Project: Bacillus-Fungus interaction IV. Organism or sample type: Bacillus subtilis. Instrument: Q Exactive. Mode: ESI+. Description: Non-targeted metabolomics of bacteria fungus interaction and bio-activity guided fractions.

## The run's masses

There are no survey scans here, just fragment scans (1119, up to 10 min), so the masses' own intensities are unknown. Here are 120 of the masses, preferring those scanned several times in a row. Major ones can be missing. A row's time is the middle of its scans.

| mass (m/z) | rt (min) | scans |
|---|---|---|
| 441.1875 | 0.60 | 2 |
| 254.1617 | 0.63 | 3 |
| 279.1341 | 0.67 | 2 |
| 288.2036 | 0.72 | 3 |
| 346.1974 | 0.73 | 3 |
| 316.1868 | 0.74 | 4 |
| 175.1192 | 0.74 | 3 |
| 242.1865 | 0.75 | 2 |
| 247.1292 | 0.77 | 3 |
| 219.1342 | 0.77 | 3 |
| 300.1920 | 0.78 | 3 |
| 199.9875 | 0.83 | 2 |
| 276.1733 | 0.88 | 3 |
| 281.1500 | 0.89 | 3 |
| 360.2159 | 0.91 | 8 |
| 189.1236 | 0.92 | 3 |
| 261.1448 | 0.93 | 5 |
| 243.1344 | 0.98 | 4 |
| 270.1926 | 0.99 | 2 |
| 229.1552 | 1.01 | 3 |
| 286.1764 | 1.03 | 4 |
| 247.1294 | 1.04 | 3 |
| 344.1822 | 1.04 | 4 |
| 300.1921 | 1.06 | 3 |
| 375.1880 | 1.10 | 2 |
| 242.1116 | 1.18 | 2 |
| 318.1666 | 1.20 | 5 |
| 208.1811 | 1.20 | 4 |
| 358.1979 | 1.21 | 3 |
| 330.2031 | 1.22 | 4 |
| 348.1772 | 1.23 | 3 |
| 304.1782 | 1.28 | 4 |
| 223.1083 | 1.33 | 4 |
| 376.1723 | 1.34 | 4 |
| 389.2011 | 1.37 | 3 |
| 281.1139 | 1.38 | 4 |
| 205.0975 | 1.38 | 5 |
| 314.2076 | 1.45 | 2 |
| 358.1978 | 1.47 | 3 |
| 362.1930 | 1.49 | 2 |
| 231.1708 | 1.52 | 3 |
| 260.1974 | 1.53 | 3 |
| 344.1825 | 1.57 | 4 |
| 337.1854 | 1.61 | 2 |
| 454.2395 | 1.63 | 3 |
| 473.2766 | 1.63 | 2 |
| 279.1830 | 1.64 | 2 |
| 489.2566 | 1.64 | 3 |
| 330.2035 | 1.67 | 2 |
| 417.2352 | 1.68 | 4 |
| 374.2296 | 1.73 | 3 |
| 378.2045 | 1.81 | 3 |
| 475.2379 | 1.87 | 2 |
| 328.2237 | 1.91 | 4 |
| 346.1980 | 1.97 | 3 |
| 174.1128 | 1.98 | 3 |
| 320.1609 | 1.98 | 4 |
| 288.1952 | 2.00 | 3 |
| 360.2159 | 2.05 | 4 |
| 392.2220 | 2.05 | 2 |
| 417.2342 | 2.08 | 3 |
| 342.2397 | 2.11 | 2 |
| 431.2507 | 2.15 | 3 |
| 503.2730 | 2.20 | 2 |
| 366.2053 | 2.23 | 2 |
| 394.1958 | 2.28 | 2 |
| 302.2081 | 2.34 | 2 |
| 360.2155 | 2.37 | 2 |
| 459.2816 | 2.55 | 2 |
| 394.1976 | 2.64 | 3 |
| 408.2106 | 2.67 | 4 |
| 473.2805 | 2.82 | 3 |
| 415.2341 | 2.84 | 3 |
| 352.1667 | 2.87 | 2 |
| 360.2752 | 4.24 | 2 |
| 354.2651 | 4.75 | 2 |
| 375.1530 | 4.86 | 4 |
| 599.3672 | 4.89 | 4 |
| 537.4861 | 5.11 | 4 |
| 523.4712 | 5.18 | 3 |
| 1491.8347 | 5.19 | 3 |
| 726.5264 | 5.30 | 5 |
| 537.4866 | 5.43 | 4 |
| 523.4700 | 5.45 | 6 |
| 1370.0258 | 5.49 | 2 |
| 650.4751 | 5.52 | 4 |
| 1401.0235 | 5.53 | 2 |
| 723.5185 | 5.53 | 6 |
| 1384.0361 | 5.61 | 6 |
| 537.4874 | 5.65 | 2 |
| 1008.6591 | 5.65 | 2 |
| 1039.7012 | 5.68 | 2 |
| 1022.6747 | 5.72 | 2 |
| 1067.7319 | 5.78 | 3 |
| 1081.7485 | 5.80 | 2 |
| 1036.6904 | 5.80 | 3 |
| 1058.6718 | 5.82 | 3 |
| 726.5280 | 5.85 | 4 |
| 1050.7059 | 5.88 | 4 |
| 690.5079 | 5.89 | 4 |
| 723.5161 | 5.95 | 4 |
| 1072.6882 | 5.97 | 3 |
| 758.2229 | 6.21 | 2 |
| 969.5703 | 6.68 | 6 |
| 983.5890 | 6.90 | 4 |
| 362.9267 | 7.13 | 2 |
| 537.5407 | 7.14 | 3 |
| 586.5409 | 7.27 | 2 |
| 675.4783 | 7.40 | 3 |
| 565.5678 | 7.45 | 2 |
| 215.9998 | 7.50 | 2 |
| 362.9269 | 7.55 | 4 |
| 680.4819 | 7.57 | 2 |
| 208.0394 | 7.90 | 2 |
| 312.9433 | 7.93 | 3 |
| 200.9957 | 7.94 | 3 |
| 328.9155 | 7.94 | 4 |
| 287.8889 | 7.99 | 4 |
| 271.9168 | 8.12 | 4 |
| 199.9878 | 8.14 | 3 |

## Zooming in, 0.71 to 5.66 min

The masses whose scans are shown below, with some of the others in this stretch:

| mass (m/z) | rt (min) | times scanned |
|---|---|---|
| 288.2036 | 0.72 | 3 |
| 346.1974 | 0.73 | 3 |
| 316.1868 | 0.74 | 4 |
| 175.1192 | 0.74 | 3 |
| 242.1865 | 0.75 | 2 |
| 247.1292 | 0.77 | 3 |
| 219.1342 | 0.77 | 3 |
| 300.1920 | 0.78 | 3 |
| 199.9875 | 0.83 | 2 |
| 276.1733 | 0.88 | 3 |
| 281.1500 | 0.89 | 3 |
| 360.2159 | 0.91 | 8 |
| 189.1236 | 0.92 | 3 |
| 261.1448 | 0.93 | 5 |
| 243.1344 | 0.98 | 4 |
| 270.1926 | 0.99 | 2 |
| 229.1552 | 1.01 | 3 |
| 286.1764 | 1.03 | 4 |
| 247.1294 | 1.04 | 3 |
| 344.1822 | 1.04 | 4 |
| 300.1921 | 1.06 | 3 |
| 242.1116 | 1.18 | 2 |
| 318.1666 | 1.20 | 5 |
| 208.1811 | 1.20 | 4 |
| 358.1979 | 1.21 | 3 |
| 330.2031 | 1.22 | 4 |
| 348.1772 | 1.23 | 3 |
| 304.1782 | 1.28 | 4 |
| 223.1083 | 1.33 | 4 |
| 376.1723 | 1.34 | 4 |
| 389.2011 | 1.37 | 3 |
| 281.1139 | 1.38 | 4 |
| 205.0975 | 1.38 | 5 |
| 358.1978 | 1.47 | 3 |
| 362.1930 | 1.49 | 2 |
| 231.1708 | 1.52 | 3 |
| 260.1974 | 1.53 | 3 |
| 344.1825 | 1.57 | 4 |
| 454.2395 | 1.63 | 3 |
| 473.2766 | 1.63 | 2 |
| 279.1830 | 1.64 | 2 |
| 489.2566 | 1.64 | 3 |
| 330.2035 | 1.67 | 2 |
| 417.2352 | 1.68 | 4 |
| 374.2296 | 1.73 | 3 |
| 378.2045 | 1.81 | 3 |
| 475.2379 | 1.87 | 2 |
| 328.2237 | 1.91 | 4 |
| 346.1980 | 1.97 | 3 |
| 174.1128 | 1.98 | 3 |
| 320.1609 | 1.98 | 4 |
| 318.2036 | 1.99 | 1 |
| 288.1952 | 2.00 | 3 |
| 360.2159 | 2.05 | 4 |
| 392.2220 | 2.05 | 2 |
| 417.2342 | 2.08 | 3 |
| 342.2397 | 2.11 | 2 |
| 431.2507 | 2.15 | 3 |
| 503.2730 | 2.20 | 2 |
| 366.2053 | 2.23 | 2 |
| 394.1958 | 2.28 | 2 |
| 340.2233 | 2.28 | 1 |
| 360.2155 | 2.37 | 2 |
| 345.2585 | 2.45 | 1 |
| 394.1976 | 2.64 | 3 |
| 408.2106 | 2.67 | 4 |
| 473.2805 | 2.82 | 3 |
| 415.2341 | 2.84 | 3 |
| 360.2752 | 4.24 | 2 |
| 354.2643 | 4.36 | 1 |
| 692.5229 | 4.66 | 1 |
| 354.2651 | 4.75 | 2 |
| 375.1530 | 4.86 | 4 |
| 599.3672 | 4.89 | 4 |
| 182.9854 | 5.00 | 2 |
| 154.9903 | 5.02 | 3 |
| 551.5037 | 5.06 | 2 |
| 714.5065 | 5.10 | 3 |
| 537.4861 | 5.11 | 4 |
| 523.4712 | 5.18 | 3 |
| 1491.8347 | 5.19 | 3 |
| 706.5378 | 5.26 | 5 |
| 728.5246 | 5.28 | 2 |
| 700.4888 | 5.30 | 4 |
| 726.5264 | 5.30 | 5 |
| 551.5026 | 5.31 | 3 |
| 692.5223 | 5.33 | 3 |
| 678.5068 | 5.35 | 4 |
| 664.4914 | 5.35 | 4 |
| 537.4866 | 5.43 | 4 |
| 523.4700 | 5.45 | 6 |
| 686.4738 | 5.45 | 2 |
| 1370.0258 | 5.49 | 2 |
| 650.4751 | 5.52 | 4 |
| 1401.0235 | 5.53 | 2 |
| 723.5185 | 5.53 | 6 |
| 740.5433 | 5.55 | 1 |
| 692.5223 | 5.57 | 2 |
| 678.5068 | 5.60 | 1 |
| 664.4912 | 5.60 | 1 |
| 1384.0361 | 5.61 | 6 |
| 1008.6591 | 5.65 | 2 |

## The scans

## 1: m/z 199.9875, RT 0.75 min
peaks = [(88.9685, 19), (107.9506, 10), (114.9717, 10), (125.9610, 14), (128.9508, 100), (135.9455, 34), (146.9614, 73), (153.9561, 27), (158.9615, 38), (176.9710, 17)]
Reads as inorganic or metal-containing ion.

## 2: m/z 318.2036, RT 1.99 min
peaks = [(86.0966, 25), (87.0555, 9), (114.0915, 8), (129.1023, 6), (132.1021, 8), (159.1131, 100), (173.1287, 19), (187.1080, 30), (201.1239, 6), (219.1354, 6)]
Ion C14H28N3O5+, likely [M+H]+ of C14H27N3O5; structure open. Likely class: Carboxylic acids and derivatives.
Candidates for C14H27N3O5 [M+H]+, with the chance of each: Ser-Val-Leu, CC(C)CC(NC(=O)C(NC(=O)C(N)CO)C(C)C)C(=O)O (0.25); Ser-Val-Ile, CCC(C)C(NC(=O)C(NC(=O)C(N)CO)C(C)C)C(=O)O (0.12); other (0.63)
Assigned peaks: 219.1354 C9H19N2O4+ (C5H9NO lost); 201.1239 C9H17N2O3+; 187.1080 C8H15N2O3+; 173.1287 C8H17N2O2+; 159.1131 C7H15N2O2+; 132.1021 C6H14NO2+; 129.1023 C6H13N2O+; 114.0915 C6H12NO+; 87.0555 C3H7N2O+; 86.0966 C5H12N+

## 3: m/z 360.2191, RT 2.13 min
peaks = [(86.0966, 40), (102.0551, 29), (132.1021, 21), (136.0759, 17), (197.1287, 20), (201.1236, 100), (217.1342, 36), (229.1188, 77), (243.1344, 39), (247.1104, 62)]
Ion formula probably C21H30NO4+. This spectrum alone may not be enough to confirm it. Much of the strong signal is not assigned to this ion.

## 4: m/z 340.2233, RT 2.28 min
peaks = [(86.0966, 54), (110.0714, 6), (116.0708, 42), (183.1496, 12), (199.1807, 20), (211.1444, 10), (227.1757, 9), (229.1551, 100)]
Ion C17H30N3O4+, likely [M+H]+ of C17H29N3O4; structure open. Likely class: Carboxylic acids and derivatives.
Assigned peaks: 229.1551 C11H21N2O3+; 227.1757 C12H23N2O2+; 211.1444 C11H19N2O2+; 199.1807 C11H23N2O+; 183.1496 C10H19N2O+; 116.0708 C5H10NO2+; 110.0714 C5H8N3+; 86.0966 C5H12N+

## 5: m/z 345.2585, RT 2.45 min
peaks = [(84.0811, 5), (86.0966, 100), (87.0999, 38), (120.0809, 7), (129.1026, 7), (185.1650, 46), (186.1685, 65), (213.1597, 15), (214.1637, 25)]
Ion C17H34N3O4+, likely [M+H]+ of C17H33N3O4; structure open. What was isolated is the M+1 isotope of that ion.

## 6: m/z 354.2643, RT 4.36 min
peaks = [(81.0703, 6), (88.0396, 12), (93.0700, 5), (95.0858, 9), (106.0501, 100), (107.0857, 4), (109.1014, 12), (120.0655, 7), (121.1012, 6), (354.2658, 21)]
Level 3: related to FA 18:2 amide of serine, with -CH2 (-14.0157 Da). Ion C20H36NO4+, neutral C20H35NO4. Likely change: one CH2 fewer (demethylated form or lower homolog). The scaffold is a hypothesis.
Assigned peaks: 354.2658 C20H36NO4+ precursor; 121.1012 C9H13+; 109.1014 C8H13+; 107.0857 C8H11+; 106.0501 C3H8NO3+; 95.0858 C7H11+; 93.0700 C7H9+; 88.0396 C3H6NO2+; 81.0703 C6H9+

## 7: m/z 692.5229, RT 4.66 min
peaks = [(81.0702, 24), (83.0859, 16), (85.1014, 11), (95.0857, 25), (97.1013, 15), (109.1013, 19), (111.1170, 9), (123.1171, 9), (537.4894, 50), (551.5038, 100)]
Fragments are those of a phosphatidylethanolamine. Mass fits PE 32:0, C37H74NO8P, as [M+H]+.
Assigned peaks: 551.5038 C35H67O4+; 537.4894 C34H65O4+; 123.1171 C9H15+; 111.1170 C8H15+; 109.1013 C8H13+; 97.1013 C7H13+; 95.0857 C7H11+; 85.1014 C6H13+; 83.0859 C6H11+; 81.0702 C6H9+

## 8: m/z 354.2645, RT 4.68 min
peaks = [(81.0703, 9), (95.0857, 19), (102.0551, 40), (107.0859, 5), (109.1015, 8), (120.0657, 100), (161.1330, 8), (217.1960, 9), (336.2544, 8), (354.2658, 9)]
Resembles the [M+H]+ spectrum of FA 18:1 amide of threonine (m/z 384.3108); the precursor differs by -C2H6. Likely C20H35NO4, observed as [M+H]+. The link is tentative.
Assigned peaks: 354.2658 C20H36NO4+ precursor; 336.2544 C20H34NO3+ (H2O lost); 217.1960 C16H25+; 120.0657 C4H10NO3+; 109.1015 C8H13+; 107.0859 C8H11+; 102.0551 C4H8NO2+; 95.0857 C7H11+; 81.0703 C6H9+

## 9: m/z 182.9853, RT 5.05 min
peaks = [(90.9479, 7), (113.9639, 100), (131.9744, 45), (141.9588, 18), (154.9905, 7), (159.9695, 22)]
Reads as inorganic or metal-containing ion.

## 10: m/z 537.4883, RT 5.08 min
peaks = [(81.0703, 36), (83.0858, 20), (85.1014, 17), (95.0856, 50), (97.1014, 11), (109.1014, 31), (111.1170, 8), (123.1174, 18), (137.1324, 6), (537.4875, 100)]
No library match. Candidate ion formulas, none certain: C34H65O4+ 0.87. If C34H65O4+: fragment formulas: 137.1324 C10H17+, 123.1174 C9H15+, 111.1170 C8H15+, 109.1014 C8H13+, 97.1014 C7H13+, 95.0856 C7H11+, 85.1014 C6H13+, 83.0858 C6H11+, 81.0703 C6H9+.

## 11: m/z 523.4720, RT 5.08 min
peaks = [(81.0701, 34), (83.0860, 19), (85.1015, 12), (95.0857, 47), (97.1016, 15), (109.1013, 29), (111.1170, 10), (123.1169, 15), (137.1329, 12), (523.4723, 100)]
Ion formula probably C33H63O4+.
Assigned peaks: 523.4723 C33H63O4+ precursor; 137.1329 C10H17+; 123.1169 C9H15+; 111.1170 C8H15+; 109.1013 C8H13+; 97.1016 C7H13+; 95.0857 C7H11+; 85.1015 C6H13+; 83.0860 C6H11+; 81.0701 C6H9+

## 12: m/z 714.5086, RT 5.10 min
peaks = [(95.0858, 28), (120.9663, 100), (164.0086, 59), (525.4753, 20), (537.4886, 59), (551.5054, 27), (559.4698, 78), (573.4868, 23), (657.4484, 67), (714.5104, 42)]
Ion formula C37H74NNaO8P+; adduct and structure open. Likely class: Glycerophospholipids.
Assigned peaks: 714.5104 C37H74NNaO8P+ precursor; 657.4484 C34H67NaO8P+ (C3H7N lost); 573.4868 C35H66NaO4+; 551.5054 C35H67O4+; 164.0086 C2H8NNaO4P+; 95.0858 C7H11+

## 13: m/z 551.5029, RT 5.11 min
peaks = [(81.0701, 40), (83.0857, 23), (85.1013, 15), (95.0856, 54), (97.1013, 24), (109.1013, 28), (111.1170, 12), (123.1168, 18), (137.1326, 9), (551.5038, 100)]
Ion formula probably C35H67O4+.
Assigned peaks: 551.5038 C35H67O4+ precursor; 137.1326 C10H17+; 123.1168 C9H15+; 111.1170 C8H15+; 109.1013 C8H13+; 97.1013 C7H13+; 95.0856 C7H11+; 85.1013 C6H13+; 83.0857 C6H11+; 81.0701 C6H9+

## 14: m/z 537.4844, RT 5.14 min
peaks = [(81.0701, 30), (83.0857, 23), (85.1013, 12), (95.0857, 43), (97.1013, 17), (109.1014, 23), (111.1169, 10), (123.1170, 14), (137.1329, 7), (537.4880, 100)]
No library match. No confident formula. Low-mass fragments fit 137.1329 C10H17+, 123.1170 C9H15+, 111.1169 C8H15+, 109.1014 C8H13+, 97.1013 C7H13+, 95.0857 C7H11+, 85.1013 C6H13+, 83.0857 C6H11+, 81.0701 C6H9+.

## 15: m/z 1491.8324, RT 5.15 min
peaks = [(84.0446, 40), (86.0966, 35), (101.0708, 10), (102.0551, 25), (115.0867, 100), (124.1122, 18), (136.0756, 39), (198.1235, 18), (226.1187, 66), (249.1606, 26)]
Ion C74H115N12O20+, likely [M+H]+ of C74H114N12O20; structure open. Likely class: Peptidomimetics.
Assigned peaks: 249.1606 C14H21N2O2+; 226.1187 C10H16N3O3+; 198.1235 C9H16N3O2+; 136.0756 C8H10NO+; 124.1122 C8H14N+; 115.0867 C5H11N2O+; 102.0551 C4H8NO2+; 101.0708 C4H9N2O+; 86.0966 C5H12N+; 84.0446 C4H6NO+

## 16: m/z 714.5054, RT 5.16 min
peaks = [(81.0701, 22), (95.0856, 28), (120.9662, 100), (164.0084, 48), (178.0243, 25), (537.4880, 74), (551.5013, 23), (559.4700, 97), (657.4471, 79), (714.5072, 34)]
Ion formula C37H74NNaO8P+; adduct and structure open.
Assigned peaks: 714.5072 C37H74NNaO8P+ precursor; 657.4471 C34H67NaO8P+ (C3H7N lost); 178.0243 C3H10NNaO4P+; 164.0084 C2H8NNaO4P+; 95.0856 C7H11+; 81.0701 C6H9+

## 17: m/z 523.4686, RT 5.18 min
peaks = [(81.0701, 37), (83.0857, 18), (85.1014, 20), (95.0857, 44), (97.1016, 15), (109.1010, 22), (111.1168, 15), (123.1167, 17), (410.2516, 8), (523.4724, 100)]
Ion formula probably C33H63O4+.
Assigned peaks: 523.4724 C33H63O4+ precursor; 123.1167 C9H15+; 111.1168 C8H15+; 109.1010 C8H13+; 97.1016 C7H13+; 95.0857 C7H11+; 85.1014 C6H13+; 83.0857 C6H11+; 81.0701 C6H9+

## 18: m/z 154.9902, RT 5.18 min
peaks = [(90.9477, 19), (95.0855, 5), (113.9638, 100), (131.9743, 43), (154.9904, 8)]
Reads as iron adduct ion (FeC4H7N2O+).

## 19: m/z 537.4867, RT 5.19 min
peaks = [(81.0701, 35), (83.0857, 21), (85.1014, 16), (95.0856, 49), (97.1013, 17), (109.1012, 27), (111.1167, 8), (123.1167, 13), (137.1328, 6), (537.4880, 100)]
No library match. Candidate ion formulas, none certain: C34H65O4+ 0.83. If C34H65O4+: fragment formulas: 137.1328 C10H17+, 123.1167 C9H15+, 111.1167 C8H15+, 109.1012 C8H13+, 97.1013 C7H13+, 95.0856 C7H11+, 85.1014 C6H13+, 83.0857 C6H11+, 81.0701 C6H9+.

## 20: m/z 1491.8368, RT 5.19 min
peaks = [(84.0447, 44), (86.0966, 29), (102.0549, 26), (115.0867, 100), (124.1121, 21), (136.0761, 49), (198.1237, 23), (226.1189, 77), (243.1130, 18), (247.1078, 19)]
Ion C74H115N12O20+, likely [M+H]+ of C74H114N12O20; structure open.
Assigned peaks: 247.1078 C13H15N2O3+; 243.1130 C14H15N2O2+; 226.1189 C10H16N3O3+; 198.1237 C9H16N3O2+; 136.0761 C8H10NO+; 124.1121 C8H14N+; 115.0867 C5H11N2O+; 102.0549 C4H8NO2+; 86.0966 C5H12N+; 84.0447 C4H6NO+

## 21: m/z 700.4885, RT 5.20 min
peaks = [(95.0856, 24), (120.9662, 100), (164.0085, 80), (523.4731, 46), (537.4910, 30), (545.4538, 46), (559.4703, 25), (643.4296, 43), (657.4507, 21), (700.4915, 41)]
Ion formula C36H72NNaO8P+; adduct and structure open. Likely class: Glycerophospholipids.
Assigned peaks: 700.4915 C36H72NNaO8P+ precursor; 657.4507 C34H67NaO8P+ (C2H5N lost); 643.4296 C33H65NaO8P+ (C3H7N lost); 559.4703 C34H64NaO4+; 537.4910 C34H65O4+; 164.0085 C2H8NNaO4P+; 95.0856 C7H11+

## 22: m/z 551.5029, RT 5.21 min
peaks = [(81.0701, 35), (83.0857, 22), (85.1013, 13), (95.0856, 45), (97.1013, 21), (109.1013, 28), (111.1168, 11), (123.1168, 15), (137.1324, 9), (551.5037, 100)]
Ion formula probably C35H67O4+. Likely class: Glycerolipids.
Assigned peaks: 551.5037 C35H67O4+ precursor; 137.1324 C10H17+; 123.1168 C9H15+; 111.1168 C8H15+; 109.1013 C8H13+; 97.1013 C7H13+; 95.0856 C7H11+; 85.1013 C6H13+; 83.0857 C6H11+; 81.0701 C6H9+

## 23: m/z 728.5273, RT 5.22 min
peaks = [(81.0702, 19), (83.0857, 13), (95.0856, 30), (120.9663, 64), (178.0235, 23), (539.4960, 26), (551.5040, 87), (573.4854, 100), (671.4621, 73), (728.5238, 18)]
Ion formula probably C37H77NO10P+. What was isolated is the M+2 isotope of that ion.

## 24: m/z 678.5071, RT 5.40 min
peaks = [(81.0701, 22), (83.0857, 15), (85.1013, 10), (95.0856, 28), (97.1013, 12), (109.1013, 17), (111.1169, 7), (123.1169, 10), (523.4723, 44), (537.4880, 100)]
PE 31:0, C36H72NO8P, [M+H]+; phosphatidylethanolamine by its class-specific fragments. Sum composition; the individual chains are not resolved.
Assigned peaks: 537.4880 C34H65O4+; 523.4723 C33H63O4+; 123.1169 C9H15+; 111.1169 C8H15+; 109.1013 C8H13+; 97.1013 C7H13+; 95.0856 C7H11+; 85.1013 C6H13+; 83.0857 C6H11+; 81.0701 C6H9+

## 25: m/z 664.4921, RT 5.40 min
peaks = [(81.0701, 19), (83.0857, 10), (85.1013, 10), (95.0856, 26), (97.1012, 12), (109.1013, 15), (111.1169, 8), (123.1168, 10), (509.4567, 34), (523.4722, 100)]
[M+H]+ of PE 30:0, C35H70NO8P (rule-based lipid annotation).
Assigned peaks: 523.4722 C33H63O4+; 509.4567 C32H61O4+; 123.1168 C9H15+; 111.1169 C8H15+; 109.1013 C8H13+; 97.1012 C7H13+; 95.0856 C7H11+; 85.1013 C6H13+; 83.0857 C6H11+; 81.0701 C6H9+

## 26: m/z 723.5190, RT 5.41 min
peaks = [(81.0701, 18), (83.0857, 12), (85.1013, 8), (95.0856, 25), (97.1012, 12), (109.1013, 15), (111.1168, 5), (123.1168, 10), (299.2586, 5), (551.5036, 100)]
Ion C38H76O10P+, likely [M+H]+ of C38H75O10P; structure open. Likely class: Glycerophospholipids.
Assigned peaks: 551.5036 C35H67O4+; 299.2586 C18H35O3+; 123.1168 C9H15+; 111.1168 C8H15+; 109.1013 C8H13+; 97.1012 C7H13+; 95.0856 C7H11+; 85.1013 C6H13+; 83.0857 C6H11+; 81.0701 C6H9+

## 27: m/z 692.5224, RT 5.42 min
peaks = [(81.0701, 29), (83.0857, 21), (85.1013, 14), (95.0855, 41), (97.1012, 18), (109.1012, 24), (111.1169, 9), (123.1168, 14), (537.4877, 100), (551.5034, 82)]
[M+H]+ of PE 32:0, C37H74NO8P (rule-based lipid annotation).
Assigned peaks: 551.5034 C35H67O4+; 537.4877 C34H65O4+; 123.1168 C9H15+; 111.1169 C8H15+; 109.1012 C8H13+; 97.1012 C7H13+; 95.0855 C7H11+; 85.1013 C6H13+; 83.0857 C6H11+; 81.0701 C6H9+

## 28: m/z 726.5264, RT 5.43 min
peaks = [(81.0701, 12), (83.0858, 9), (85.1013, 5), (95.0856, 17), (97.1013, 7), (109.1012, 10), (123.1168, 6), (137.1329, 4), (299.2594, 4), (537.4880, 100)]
[M+NH4]+ of PG 31:0, C37H73O10P (rule-based lipid annotation). Only the total of carbons and double bonds is known.
Assigned peaks: 537.4880 C34H65O4+; 299.2594 C18H35O3+; 137.1329 C10H17+; 123.1168 C9H15+; 109.1012 C8H13+; 97.1013 C7H13+; 95.0856 C7H11+; 85.1013 C6H13+; 83.0858 C6H11+; 81.0701 C6H9+

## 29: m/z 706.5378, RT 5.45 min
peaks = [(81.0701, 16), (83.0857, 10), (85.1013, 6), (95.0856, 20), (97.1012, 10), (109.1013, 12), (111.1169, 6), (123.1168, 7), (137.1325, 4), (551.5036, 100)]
Ion formula C38H77NO8P+; adduct and structure open.
Assigned peaks: 551.5036 C35H67O4+; 137.1325 C10H17+; 123.1168 C9H15+; 111.1169 C8H15+; 109.1013 C8H13+; 97.1012 C7H13+; 95.0856 C7H11+; 85.1013 C6H13+; 83.0857 C6H11+; 81.0701 C6H9+

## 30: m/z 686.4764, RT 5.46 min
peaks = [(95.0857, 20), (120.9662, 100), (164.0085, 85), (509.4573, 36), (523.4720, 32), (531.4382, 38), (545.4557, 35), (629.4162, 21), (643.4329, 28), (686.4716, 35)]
Ion formula C35H70NNaO8P+; adduct and structure open. Likely class: Glycerophospholipids.
Assigned peaks: 686.4716 C35H70NNaO8P+ precursor; 643.4329 C33H65NaO8P+ (C2H5N lost); 629.4162 C32H63NaO8P+ (C3H7N lost); 545.4557 C33H62NaO4+; 164.0085 C2H8NNaO4P+; 95.0857 C7H11+

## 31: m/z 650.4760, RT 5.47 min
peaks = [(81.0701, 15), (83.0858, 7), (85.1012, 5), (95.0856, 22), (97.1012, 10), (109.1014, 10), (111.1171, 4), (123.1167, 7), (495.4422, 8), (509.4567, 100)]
[M+H]+ of PE 29:0, C34H68NO8P (rule-based lipid annotation).
Assigned peaks: 509.4567 C32H61O4+; 495.4422 C31H59O4+; 123.1167 C9H15+; 111.1171 C8H15+; 109.1014 C8H13+; 97.1012 C7H13+; 95.0856 C7H11+; 85.1012 C6H13+; 83.0858 C6H11+; 81.0701 C6H9+

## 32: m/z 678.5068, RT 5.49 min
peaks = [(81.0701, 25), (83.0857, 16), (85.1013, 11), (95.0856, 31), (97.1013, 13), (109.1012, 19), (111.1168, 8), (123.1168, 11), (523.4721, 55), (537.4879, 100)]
Fragments are those of a phosphatidylethanolamine. Mass fits PE 31:0, C36H72NO8P, as [M+H]+.
Assigned peaks: 537.4879 C34H65O4+; 523.4721 C33H63O4+; 123.1168 C9H15+; 111.1168 C8H15+; 109.1012 C8H13+; 97.1013 C7H13+; 95.0856 C7H11+; 85.1013 C6H13+; 83.0857 C6H11+; 81.0701 C6H9+

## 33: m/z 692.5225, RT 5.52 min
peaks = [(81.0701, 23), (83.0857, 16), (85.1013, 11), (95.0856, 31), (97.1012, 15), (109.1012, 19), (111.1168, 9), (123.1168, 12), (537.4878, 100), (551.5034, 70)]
Fragments are those of a phosphatidylethanolamine. Mass fits PE 32:0, C37H74NO8P, as [M+H]+.
Assigned peaks: 551.5034 C35H67O4+; 537.4878 C34H65O4+; 123.1168 C9H15+; 111.1168 C8H15+; 109.1012 C8H13+; 97.1012 C7H13+; 95.0856 C7H11+; 85.1013 C6H13+; 83.0857 C6H11+; 81.0701 C6H9+

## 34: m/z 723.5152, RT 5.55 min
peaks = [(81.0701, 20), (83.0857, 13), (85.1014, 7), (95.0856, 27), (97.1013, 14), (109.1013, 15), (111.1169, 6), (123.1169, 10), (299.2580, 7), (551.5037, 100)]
Ion C38H76O10P+, likely [M+H]+ of C38H75O10P; structure open. Likely class: Glycerophospholipids.
Assigned peaks: 551.5037 C35H67O4+; 299.2580 C18H35O3+; 123.1169 C9H15+; 111.1169 C8H15+; 109.1013 C8H13+; 97.1013 C7H13+; 95.0856 C7H11+; 85.1014 C6H13+; 83.0857 C6H11+; 81.0701 C6H9+

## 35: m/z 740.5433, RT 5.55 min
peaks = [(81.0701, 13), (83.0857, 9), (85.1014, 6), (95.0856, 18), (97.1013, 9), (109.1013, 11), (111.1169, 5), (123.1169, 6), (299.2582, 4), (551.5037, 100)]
Lipid: PG 32:0 (C38H75O10P, [M+NH4]+).
Assigned peaks: 551.5037 C35H67O4+; 299.2582 C18H35O3+; 123.1169 C9H15+; 111.1169 C8H15+; 109.1013 C8H13+; 97.1013 C7H13+; 95.0856 C7H11+; 85.1014 C6H13+; 83.0857 C6H11+; 81.0701 C6H9+

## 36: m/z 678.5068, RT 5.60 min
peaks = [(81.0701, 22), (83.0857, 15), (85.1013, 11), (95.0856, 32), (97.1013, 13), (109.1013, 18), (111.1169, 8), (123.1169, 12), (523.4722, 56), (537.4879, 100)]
Level 3: PE 31:0 | C36H72NO8P | [M+H]+.
Assigned peaks: 537.4879 C34H65O4+; 523.4722 C33H63O4+; 123.1169 C9H15+; 111.1169 C8H15+; 109.1013 C8H13+; 97.1013 C7H13+; 95.0856 C7H11+; 85.1013 C6H13+; 83.0857 C6H11+; 81.0701 C6H9+

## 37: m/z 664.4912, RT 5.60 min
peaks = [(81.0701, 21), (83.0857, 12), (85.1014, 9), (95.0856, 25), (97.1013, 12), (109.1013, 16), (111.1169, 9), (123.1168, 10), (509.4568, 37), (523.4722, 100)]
Lipid: PE 30:0 (C35H70NO8P, [M+H]+).
Assigned peaks: 523.4722 C33H63O4+; 509.4568 C32H61O4+; 123.1168 C9H15+; 111.1169 C8H15+; 109.1013 C8H13+; 97.1013 C7H13+; 95.0856 C7H11+; 85.1014 C6H13+; 83.0857 C6H11+; 81.0701 C6H9+

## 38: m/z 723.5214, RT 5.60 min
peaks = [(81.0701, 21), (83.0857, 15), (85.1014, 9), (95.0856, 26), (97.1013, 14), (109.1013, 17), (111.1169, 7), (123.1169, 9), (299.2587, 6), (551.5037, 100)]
Ion C38H76O10P+, likely [M+H]+ of C38H75O10P; structure open. Likely class: Glycerophospholipids.
Assigned peaks: 551.5037 C35H67O4+; 299.2587 C18H35O3+; 123.1169 C9H15+; 111.1169 C8H15+; 109.1013 C8H13+; 97.1013 C7H13+; 95.0856 C7H11+; 85.1014 C6H13+; 83.0857 C6H11+; 81.0701 C6H9+

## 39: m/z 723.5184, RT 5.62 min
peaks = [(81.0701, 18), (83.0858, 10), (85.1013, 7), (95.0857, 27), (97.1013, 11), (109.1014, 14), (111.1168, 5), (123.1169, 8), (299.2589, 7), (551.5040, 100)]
Ion C38H76O10P+, likely [M+H]+ of C38H75O10P; structure open. Likely class: Glycerophospholipids.
Assigned peaks: 551.5040 C35H67O4+; 299.2589 C18H35O3+; 123.1169 C9H15+; 111.1168 C8H15+; 109.1014 C8H13+; 97.1013 C7H13+; 95.0857 C7H11+; 85.1013 C6H13+; 83.0858 C6H11+; 81.0701 C6H9+

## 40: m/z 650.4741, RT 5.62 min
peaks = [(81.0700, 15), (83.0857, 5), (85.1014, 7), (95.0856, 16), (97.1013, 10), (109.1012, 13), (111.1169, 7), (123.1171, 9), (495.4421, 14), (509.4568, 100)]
Level 3: PE 29:0 | C34H68NO8P | [M+H]+.
Assigned peaks: 509.4568 C32H61O4+; 495.4421 C31H59O4+; 123.1171 C9H15+; 111.1169 C8H15+; 109.1012 C8H13+; 97.1013 C7H13+; 95.0856 C7H11+; 85.1014 C6H13+; 83.0857 C6H11+; 81.0700 C6H9+

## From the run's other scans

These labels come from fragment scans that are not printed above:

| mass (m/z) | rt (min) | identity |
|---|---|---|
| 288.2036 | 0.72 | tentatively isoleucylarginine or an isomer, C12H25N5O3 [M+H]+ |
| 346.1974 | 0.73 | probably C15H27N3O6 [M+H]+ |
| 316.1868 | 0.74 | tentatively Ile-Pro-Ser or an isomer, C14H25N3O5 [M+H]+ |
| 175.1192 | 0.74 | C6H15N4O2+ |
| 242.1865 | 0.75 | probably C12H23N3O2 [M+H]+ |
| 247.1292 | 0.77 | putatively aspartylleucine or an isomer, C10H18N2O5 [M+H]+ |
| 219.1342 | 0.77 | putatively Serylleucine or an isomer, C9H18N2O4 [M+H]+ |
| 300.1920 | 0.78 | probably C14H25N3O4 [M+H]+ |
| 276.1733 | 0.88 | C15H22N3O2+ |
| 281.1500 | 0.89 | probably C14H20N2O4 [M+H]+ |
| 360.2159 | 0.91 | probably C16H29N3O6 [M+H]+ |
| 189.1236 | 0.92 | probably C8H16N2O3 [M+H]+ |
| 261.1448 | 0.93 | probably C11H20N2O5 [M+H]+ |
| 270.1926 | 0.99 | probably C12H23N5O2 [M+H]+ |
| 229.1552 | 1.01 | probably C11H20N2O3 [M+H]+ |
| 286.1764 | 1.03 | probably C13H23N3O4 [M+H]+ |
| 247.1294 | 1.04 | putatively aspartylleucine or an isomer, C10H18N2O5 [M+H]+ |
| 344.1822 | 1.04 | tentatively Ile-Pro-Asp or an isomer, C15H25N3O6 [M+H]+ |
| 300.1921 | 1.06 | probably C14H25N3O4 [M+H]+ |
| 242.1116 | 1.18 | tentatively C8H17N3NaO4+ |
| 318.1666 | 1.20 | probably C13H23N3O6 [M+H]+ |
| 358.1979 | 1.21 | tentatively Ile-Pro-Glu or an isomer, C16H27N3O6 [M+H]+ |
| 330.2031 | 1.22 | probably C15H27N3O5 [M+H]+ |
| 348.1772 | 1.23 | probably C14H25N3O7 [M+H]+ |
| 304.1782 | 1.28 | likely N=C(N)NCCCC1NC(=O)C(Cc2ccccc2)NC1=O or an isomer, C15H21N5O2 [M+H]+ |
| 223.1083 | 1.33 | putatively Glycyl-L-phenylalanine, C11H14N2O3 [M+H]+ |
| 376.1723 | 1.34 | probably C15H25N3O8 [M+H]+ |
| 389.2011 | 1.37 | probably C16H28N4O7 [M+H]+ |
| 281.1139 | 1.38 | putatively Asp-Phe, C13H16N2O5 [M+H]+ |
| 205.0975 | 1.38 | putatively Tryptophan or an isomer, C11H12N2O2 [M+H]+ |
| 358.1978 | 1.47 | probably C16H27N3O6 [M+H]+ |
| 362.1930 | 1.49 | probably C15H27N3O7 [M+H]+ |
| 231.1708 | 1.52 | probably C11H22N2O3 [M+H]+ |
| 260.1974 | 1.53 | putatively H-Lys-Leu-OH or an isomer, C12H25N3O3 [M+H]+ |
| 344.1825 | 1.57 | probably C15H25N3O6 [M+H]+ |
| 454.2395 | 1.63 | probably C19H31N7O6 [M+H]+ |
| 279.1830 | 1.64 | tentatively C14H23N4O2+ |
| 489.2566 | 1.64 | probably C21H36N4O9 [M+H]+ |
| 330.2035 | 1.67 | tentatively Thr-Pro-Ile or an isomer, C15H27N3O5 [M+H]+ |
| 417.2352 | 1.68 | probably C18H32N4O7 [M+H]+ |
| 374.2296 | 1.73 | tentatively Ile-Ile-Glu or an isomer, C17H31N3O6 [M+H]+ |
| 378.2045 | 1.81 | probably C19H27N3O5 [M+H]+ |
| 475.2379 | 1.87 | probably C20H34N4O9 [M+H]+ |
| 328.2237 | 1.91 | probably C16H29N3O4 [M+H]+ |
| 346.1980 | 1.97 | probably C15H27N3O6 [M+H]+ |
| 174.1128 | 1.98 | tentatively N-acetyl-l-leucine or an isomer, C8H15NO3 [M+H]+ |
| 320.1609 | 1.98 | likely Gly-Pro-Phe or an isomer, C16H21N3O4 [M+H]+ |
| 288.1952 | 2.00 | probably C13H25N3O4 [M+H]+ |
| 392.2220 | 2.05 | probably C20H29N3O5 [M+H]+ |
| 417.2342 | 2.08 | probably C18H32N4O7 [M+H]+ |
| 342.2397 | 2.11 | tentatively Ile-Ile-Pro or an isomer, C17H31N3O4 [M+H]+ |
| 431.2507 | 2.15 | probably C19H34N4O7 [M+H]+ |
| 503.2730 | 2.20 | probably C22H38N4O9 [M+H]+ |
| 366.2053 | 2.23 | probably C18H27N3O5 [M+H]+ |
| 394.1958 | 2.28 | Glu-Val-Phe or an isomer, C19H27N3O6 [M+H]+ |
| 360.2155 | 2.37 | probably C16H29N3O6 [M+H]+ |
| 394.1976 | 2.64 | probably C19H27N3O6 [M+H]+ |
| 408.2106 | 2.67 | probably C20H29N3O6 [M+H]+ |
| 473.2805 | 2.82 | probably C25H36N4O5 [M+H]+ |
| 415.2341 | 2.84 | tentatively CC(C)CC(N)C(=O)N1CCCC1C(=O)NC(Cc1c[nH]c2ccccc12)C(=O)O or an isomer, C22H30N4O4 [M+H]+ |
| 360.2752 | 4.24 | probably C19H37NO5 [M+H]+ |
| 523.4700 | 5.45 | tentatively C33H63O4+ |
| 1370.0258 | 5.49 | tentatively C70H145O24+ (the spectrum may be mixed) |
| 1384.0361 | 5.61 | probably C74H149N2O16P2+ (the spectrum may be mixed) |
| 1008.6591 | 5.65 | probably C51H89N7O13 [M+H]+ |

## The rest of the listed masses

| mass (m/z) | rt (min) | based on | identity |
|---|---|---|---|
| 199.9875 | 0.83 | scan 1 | probably an inorganic or metal-containing ion |
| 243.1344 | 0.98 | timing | probably [M+H-H2O]+ of the molecule that gives 261.1448 (C11H20N2O5) |
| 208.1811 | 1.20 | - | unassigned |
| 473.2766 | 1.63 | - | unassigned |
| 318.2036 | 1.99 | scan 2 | probably C14H27N3O5 [M+H]+ |
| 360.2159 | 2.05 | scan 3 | tentatively C21H30NO4+ (the spectrum may be mixed) |
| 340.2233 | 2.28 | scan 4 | probably C17H29N3O4 [M+H]+ |
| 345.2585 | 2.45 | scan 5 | perhaps an isotope peak of C17H34N3O4+ |
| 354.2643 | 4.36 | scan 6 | C20H36NO4+ |
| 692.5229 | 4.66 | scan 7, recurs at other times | PE 32:0, C37H74NO8P [M+H]+ (perhaps background, or a peak's tail) |
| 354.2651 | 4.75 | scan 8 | probably C20H35NO4 [M+H]+ |
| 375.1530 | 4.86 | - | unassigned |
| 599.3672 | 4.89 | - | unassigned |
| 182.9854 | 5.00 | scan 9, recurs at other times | probably an inorganic or metal-containing ion (perhaps background, or a peak's tail) |
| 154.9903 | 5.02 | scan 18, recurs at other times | probably an iron adduct ion (perhaps background, or a peak's tail) |
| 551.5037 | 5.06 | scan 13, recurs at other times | tentatively C35H67O4+ (perhaps background, or a peak's tail) |
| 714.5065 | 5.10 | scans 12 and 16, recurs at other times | C37H74NNaO8P+ (perhaps background, or a peak's tail) |
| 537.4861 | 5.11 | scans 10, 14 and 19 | unassigned |
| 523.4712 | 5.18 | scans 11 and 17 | tentatively C33H63O4+ |
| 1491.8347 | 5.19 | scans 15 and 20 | probably C74H114N12O20 [M+H]+ |
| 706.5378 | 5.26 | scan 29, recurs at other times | C38H77NO8P+ (perhaps background, or a peak's tail) |
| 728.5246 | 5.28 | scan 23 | perhaps an isotope peak of C37H77NO10P+ |
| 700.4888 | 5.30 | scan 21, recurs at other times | C36H72NNaO8P+ (perhaps background, or a peak's tail) |
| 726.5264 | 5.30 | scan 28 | PG 31:0 or its isomer BMP, C37H73O10P [M+NH4]+ |
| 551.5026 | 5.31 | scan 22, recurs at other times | tentatively C35H67O4+ (perhaps background, or a peak's tail) |
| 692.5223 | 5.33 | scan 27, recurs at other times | PE 32:0, C37H74NO8P [M+H]+ (perhaps background, or a peak's tail) |
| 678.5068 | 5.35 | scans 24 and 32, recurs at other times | PE 31:0, C36H72NO8P [M+H]+ (perhaps background, or a peak's tail) |
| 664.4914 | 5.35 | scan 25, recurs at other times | PE 30:0, C35H70NO8P [M+H]+ (perhaps background, or a peak's tail) |
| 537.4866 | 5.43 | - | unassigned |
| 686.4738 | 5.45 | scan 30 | C35H70NNaO8P+ |
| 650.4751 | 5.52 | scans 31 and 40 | PE 29:0, C34H68NO8P [M+H]+ |
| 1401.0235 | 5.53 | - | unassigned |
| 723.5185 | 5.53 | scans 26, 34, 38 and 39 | probably C38H75O10P [M+H]+ |
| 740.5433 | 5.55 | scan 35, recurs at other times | PG 32:0 or its isomer BMP, C38H75O10P [M+NH4]+ (perhaps background, or a peak's tail) |
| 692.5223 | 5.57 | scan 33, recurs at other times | PE 32:0, C37H74NO8P [M+H]+ (perhaps background, or a peak's tail) |
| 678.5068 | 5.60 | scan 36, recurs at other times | PE 31:0, C36H72NO8P [M+H]+ (perhaps background, or a peak's tail) |
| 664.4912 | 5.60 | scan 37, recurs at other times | PE 30:0, C35H70NO8P [M+H]+ (perhaps background, or a peak's tail) |

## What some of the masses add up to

- At 0.93 min, 2 masses probably come from one molecule, C11H20N2O5: 261.1448 [M+H]+ and 243.1344 [M+H-H2O]+.